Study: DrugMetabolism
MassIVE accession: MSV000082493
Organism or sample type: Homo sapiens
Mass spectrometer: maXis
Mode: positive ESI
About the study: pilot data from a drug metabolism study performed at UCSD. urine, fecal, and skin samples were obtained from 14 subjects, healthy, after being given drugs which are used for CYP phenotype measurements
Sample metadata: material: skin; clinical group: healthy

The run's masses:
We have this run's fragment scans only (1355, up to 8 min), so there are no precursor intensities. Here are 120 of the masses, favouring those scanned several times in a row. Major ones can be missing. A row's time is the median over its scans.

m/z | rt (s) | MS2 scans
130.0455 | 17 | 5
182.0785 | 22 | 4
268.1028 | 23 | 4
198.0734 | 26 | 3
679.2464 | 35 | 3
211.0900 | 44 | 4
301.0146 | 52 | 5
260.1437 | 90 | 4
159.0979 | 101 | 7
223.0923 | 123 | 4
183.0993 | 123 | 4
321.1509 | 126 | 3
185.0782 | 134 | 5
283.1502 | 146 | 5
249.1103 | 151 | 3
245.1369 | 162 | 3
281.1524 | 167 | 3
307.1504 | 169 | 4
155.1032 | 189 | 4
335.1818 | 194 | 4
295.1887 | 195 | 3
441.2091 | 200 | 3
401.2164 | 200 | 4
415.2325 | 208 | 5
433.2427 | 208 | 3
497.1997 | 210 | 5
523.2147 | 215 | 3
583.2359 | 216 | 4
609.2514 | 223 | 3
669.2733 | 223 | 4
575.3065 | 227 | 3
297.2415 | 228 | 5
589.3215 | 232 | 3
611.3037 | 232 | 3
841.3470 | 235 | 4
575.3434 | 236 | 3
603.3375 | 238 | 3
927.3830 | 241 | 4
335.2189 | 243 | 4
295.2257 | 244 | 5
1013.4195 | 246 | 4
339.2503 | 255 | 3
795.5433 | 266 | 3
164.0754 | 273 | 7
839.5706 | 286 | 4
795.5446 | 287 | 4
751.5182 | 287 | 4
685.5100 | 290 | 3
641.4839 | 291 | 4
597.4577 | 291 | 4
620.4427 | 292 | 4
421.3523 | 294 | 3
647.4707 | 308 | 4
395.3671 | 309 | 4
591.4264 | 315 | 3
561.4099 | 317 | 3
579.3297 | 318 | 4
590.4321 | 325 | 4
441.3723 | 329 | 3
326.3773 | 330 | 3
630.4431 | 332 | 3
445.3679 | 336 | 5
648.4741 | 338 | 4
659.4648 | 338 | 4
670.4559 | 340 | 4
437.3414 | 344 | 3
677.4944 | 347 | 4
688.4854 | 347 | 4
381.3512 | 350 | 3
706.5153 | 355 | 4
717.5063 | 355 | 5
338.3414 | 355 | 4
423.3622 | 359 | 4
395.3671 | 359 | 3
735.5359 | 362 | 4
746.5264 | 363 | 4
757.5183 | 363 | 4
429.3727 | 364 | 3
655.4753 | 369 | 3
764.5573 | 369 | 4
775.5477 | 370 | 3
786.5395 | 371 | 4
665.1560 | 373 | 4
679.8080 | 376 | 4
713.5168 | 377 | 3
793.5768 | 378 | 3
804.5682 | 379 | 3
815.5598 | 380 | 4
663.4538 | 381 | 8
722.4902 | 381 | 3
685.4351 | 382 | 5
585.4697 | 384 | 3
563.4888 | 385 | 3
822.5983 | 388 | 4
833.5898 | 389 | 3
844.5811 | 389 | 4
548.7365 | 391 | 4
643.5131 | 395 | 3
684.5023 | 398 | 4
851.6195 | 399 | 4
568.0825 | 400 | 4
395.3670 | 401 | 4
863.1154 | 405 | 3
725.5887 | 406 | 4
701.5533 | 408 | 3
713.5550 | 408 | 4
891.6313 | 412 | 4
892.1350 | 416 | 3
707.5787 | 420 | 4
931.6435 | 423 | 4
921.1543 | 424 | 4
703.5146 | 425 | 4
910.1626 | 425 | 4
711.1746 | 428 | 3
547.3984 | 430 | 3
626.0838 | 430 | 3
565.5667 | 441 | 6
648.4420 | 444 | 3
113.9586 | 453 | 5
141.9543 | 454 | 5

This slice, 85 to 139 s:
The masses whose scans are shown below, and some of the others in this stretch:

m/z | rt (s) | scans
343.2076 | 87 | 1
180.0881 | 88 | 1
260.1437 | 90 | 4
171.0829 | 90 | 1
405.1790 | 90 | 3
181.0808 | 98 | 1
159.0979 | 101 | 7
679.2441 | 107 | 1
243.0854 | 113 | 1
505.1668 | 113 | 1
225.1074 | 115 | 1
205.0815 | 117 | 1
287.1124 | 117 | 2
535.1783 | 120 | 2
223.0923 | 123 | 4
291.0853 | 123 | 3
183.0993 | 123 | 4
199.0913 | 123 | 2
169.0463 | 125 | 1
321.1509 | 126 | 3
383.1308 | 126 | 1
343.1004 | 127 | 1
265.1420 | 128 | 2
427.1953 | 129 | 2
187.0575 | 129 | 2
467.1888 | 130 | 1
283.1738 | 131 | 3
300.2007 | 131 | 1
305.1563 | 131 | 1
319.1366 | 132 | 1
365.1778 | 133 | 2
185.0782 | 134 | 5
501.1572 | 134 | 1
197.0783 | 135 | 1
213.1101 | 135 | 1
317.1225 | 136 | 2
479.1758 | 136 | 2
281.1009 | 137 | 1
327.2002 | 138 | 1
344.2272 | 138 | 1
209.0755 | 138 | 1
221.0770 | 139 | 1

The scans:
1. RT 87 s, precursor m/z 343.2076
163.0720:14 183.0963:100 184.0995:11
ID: The ion is C16H32NaO6+. A better scan would help confirm this. Much of the strong signal is not assigned to this ion.

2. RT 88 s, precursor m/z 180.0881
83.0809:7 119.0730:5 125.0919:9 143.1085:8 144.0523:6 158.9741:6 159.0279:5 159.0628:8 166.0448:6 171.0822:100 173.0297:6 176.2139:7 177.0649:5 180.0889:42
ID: Ion formula probably C6H14NO5+. May be an in-source fragment. Much of the strong signal is not assigned to this ion.

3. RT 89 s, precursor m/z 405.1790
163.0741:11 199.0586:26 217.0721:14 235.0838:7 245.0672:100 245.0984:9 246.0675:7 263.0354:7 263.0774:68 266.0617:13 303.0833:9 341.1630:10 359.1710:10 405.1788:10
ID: Ion formula probably C24H25N2O4+. A better scan would help confirm this.
Peaks: m/z 163.0741 C10H11O2+ | m/z 235.0838 C15H11N2O+ | m/z 341.1630 C23H21N2O+ loss of CH2O2 + H2O | m/z 359.1710 C23H23N2O2+ loss of CH2O2 | m/z 405.1788 precursor

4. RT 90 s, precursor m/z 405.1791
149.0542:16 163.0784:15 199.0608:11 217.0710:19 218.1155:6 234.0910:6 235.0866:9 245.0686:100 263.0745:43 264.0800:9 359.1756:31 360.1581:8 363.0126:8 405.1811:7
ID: Ion formula probably C24H25N2O4+. A better scan would help confirm this.
Peaks: m/z 149.0542 C4H9N2O4+ | m/z 218.1155 C13H16NO2+ | m/z 234.0910 C16H12NO+ | m/z 235.0866 C15H11N2O+ | m/z 245.0686 C16H9N2O+ | m/z 359.1756 C23H23N2O2+ loss of CH2O2 | m/z 360.1581 C23H22NO3+ loss of CH3NO | m/z 405.1811 precursor

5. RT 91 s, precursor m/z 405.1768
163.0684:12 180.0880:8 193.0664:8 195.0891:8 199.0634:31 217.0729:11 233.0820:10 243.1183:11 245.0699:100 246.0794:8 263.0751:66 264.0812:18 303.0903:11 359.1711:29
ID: Ion formula probably C24H25N2O4+. A better scan would help confirm this.
Peaks: m/z 195.0891 C13H11N2+ | m/z 243.1183 C19H15+ | m/z 245.0699 C16H9N2O+ | m/z 359.1711 C23H23N2O2+ loss of CH2O2

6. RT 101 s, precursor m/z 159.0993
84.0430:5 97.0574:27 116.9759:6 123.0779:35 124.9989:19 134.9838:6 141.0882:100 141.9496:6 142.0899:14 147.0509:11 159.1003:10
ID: Neutral losses: H2O to 141.0882, 2 H2O to 123.0779.

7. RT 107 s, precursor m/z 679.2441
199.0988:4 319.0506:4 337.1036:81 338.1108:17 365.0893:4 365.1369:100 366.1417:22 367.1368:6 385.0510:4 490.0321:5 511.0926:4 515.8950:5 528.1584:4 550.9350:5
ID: Unknown.

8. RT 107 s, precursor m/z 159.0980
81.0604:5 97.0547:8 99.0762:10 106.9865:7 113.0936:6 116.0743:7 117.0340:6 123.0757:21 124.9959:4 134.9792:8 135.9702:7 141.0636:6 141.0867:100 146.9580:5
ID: Neutral losses: H2O to 141.0867, 2 H2O to 123.0757, C2H4O2 to 99.0762.

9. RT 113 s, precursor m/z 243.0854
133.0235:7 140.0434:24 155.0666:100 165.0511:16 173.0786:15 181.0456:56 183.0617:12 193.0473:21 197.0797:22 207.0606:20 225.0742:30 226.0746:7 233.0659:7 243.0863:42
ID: Ion formula probably C11H15O6+. Much of the strong signal is not assigned to this ion.

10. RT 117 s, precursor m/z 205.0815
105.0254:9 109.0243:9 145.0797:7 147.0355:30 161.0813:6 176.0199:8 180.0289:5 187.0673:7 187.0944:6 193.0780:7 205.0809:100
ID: Ion formula probably C10H14NaO3+. A better scan would help confirm this.

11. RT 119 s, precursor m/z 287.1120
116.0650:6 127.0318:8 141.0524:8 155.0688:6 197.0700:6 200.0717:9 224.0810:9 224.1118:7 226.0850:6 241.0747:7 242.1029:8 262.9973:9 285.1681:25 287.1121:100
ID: Neutral losses: C5H8O4 to 155.0688, C6H10O4 to 141.0524.

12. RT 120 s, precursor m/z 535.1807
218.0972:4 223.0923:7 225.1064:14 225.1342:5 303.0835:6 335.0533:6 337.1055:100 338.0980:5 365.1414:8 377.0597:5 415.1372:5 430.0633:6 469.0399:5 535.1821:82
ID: Ion formula probably C25H26F3N4O6+. A better scan would help confirm this.

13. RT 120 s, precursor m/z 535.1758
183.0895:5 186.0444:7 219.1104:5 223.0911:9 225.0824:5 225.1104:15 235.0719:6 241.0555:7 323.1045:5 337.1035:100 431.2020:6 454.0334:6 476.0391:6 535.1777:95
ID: Ion formula probably C25H26F3N4O6+. A better scan would help confirm this.
Peaks: m/z 186.0444 C10H5FN3+ | m/z 535.1777 precursor

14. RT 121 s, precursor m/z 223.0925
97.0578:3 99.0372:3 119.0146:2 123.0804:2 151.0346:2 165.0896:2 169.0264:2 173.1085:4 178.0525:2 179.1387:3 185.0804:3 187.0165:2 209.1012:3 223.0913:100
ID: Ion formula probably C10H16NaO4+. A better scan would help confirm this.

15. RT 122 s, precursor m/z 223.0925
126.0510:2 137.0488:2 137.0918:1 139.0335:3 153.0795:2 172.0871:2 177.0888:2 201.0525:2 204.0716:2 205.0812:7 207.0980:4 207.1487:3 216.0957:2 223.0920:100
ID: Ion formula probably C10H16NaO4+. A better scan would help confirm this.

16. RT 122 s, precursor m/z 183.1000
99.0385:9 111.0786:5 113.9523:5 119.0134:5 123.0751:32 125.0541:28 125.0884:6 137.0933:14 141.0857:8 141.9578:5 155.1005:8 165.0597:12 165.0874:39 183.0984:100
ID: Neutral losses: CH2O2 to 137.0933.

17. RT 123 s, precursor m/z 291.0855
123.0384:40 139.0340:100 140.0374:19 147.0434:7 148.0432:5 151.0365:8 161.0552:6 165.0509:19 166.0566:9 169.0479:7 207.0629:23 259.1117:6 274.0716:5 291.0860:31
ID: The ion is C15H15O6+. A better scan would help confirm this. Much of the strong signal is not assigned to this ion.

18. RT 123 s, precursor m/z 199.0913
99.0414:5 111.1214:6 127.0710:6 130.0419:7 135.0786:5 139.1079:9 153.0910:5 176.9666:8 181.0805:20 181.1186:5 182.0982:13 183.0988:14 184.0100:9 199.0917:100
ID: Neutral losses: H2O to 181.0805.

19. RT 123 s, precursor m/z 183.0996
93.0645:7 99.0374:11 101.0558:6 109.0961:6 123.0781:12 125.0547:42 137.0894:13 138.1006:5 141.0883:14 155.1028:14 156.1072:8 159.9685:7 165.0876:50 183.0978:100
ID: Neutral losses: H2O to 165.0876, C2H2O to 141.0883, C2H4O2 to 123.0781.

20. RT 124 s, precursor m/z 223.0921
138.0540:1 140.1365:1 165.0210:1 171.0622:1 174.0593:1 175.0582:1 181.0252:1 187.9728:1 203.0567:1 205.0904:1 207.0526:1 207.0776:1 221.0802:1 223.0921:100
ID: Ion formula probably C10H16NaO4+. A better scan would help confirm this.

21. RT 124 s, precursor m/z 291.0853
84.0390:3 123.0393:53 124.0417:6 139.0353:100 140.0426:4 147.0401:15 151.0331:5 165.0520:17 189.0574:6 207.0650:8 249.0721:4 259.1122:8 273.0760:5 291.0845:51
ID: The ion is C15H15O6+. A better scan would help confirm this. Much of the strong signal is not assigned to this ion.

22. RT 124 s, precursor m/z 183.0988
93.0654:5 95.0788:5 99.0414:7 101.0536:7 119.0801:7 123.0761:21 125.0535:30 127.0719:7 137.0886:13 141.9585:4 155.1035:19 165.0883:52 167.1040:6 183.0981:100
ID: Ion formula probably C8H16NaO3+. Another ion of the same compound would help confirm this.
Peaks: m/z 99.0414 C3H8NaO2+ loss of C5H8O | m/z 123.0761 C6H12NaO+ loss of C2H4O2 | m/z 127.0719 C5H12NaO2+ loss of C3H4O | m/z 155.1035 C7H16NaO2+ loss of CO | m/z 165.0883 C8H14NaO2+ loss of H2O | m/z 183.0981 precursor

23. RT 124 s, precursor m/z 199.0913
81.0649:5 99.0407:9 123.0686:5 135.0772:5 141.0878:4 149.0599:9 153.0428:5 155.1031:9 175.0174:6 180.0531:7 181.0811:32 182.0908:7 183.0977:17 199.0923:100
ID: Neutral losses: H2O to 181.0811. Formula candidates: C5H15N2O6+, score 0.25.

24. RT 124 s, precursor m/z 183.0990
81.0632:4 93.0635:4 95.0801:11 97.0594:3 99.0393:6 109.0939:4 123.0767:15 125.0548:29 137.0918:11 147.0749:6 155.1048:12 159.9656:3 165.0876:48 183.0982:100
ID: Neutral losses: H2O to 165.0876, CO to 155.1048, CH2O2 to 137.0918, C2H4O2 to 123.0767. Formula candidates: C5H15N2O5+, score 0.51. The first would be C5H14N2O5 as [M+H]+. Assuming C5H15N2O5+: assigned ions: 165.0876 C5H13N2O4+, 147.0749 C5H11N2O3+, 137.0918 C4H13N2O3+, 125.0548 C2H9N2O4+, 123.0767 C3H11N2O3+.

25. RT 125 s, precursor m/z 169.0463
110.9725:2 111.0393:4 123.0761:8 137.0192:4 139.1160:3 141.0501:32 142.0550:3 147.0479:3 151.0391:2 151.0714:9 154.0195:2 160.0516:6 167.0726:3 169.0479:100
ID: Ion formula probably C6H10NaO4+. A better scan would help confirm this.
Peaks: m/z 137.0192 C5H6NaO3+ loss of CH4O | m/z 141.0501 C5H10NaO3+ loss of CO | m/z 169.0479 precursor

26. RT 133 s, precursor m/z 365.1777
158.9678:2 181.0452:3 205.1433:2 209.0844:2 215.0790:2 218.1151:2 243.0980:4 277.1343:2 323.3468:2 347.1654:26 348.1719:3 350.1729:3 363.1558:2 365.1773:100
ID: Ion formula probably C21H22FN4O+.
Structure candidates for C21H21FN4O [M+H]+, most likely first: Cc1ccc(C2C=C(c3ccc(F)cc3)Nc3nc(CCCO)nn32)cc1 (0.38) | none of these (0.62)
Peaks: m/z 181.0452 C13H6F+ | m/z 209.0844 C9H10FN4O+ | m/z 277.1343 C18H17N2O+ loss of C3H5FN2 | m/z 347.1654 C21H20FN4+ loss of H2O | m/z 365.1773 precursor

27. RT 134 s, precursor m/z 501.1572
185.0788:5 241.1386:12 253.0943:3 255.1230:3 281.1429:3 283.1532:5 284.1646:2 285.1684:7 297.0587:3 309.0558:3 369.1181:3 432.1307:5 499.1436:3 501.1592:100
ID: Tentatively Kelampayoside A, COc1cc(OC2OC(COC3OCC(O)(CO)C3O)C(O)C(O)C2O)cc(OC)c1OC or a related isomer (C20H30O13, [M+Na]+). A better scan would help confirm this.
Peaks: m/z 241.1386 C11H22NaO4+ | m/z 255.1230 C13H19O5+ | m/z 309.0558 C12H14NaO8+ | m/z 369.1181 C17H21O9+ | m/z 501.1592 precursor

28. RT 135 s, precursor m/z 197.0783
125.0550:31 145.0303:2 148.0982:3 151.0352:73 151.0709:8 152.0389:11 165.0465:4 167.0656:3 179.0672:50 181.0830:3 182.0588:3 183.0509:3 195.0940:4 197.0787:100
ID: Neutral losses: H2O to 179.0672, CH2O2 to 151.0709, C2H6O to 151.0352. Formula candidates: C8H14NaO4+, score 0.09.

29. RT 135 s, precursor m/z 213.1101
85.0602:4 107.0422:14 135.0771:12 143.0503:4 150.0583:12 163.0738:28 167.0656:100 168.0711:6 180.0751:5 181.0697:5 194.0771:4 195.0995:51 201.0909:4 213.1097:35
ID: The ion is C11H17O4+. A better scan would help confirm this. Much of the strong signal is not assigned to this ion.

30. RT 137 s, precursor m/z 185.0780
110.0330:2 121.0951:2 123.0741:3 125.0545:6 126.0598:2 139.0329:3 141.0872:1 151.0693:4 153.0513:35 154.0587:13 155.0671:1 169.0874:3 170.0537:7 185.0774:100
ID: Ion formula probably C7H14NaO4+. A better scan would help confirm this.
Peaks: m/z 153.0513 C6H10NaO3+ loss of CH4O | m/z 185.0774 precursor

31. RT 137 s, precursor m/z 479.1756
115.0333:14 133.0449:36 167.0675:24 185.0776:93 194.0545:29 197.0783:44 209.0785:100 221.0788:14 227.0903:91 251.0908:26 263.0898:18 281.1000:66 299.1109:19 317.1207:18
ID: Appears at about the same time as scan 27, and the two masses fit one molecule, C20H30O13, as [M+Na]+ there and [M+H]+ here. [M+H]+ of C20H30O13; probably Kelampayoside A, COc1cc(OC2OC(COC3OCC(O)(CO)C3O)C(O)C(O)C2O)cc(OC)c1OC or a near isomer.
Structure candidates for C20H30O13 [M+H]+, most likely first: Kelampayoside A, COc1cc(OC2OC(COC3OCC(O)(CO)C3O)C(O)C(O)C2O)cc(OC)c1OC (0.24) | COc1cc(OC2OC(COC3OCC(O)C(O)C3O)C(O)C(O)C2O)cc(OC)c1OC (0.03) | none of these (0.73)
Peaks: m/z 197.0783 C10H13O4+ | m/z 209.0785 C11H13O4+ | m/z 221.0788 C12H13O4+ | m/z 227.0903 C11H15O5+ | m/z 251.0908 C13H15O5+ | m/z 263.0898 C14H15O5+ | m/z 281.1000 C14H17O6+ | m/z 299.1109 C14H19O7+ | m/z 317.1207 C14H21O8+

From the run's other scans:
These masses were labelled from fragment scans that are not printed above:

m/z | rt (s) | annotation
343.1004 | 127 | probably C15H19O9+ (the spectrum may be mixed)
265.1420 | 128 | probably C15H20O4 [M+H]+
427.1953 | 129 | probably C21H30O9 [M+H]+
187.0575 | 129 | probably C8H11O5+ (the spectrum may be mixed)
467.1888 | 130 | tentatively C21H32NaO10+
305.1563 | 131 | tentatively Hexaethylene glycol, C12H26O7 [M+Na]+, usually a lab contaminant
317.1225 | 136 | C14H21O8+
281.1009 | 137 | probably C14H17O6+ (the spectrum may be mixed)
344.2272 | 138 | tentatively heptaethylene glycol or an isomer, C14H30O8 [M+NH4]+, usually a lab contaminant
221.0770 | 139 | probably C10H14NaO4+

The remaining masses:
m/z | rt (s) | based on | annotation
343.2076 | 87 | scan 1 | probably C16H32NaO6+ (the spectrum may be mixed)
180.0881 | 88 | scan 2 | tentatively C6H14NO5+ (the spectrum may be mixed)
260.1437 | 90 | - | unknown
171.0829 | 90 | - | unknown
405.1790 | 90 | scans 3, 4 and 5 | tentatively C24H25N2O4+
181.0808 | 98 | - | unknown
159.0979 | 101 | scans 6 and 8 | unknown
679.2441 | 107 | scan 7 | unknown
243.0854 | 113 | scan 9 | tentatively C11H15O6+ (the spectrum may be mixed)
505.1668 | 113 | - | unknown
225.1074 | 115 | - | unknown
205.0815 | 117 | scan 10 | tentatively C10H14NaO3+
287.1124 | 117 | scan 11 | unknown
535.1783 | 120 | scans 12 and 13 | tentatively C25H26F3N4O6+
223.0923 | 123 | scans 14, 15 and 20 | tentatively C10H16NaO4+
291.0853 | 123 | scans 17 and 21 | probably C15H15O6+ (the spectrum may be mixed)
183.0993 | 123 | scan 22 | tentatively C8H16NaO3+
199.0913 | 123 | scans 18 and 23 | unknown
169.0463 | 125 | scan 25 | tentatively C6H10NaO4+
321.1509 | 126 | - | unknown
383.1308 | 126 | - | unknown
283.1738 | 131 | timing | probably [M+H]+ of the molecule that gives 305.1563 (tentatively Hexaethylene glycol), usually a lab contaminant
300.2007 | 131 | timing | probably [M+NH4]+ of the molecule that gives 305.1563 (tentatively Hexaethylene glycol), usually a lab contaminant
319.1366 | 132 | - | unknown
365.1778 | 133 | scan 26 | tentatively C21H22FN4O+
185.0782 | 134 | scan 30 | tentatively C7H14NaO4+
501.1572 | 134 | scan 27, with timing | probably [M+Na]+ of the molecule that gives 479.1758 (likely Kelampayoside A or an isomer)
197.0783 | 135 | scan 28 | unknown
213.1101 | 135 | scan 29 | probably C11H17O4+ (the spectrum may be mixed)
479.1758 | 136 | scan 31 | likely Kelampayoside A or an isomer, C20H30O13 [M+H]+
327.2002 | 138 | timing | probably [M+H]+ of the molecule that gives 344.2272 (tentatively heptaethylene glycol or an isomer), usually a lab contaminant
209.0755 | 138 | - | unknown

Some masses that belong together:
- At 131 s, 3 masses probably come from one molecule, tentatively Hexaethylene glycol (C12H26O7), usually a lab contaminant: 305.1563 [M+Na]+, 283.1738 [M+H]+ and 300.2007 [M+NH4]+.
- At 136 s, 2 masses probably come from one molecule, likely Kelampayoside A or an isomer (C20H30O13): 479.1758 [M+H]+ and 501.1572 [M+Na]+.
- At 138 s, 2 masses probably come from one molecule, tentatively heptaethylene glycol or an isomer (C14H30O8), usually a lab contaminant: 344.2272 [M+NH4]+ and 327.2002 [M+H]+.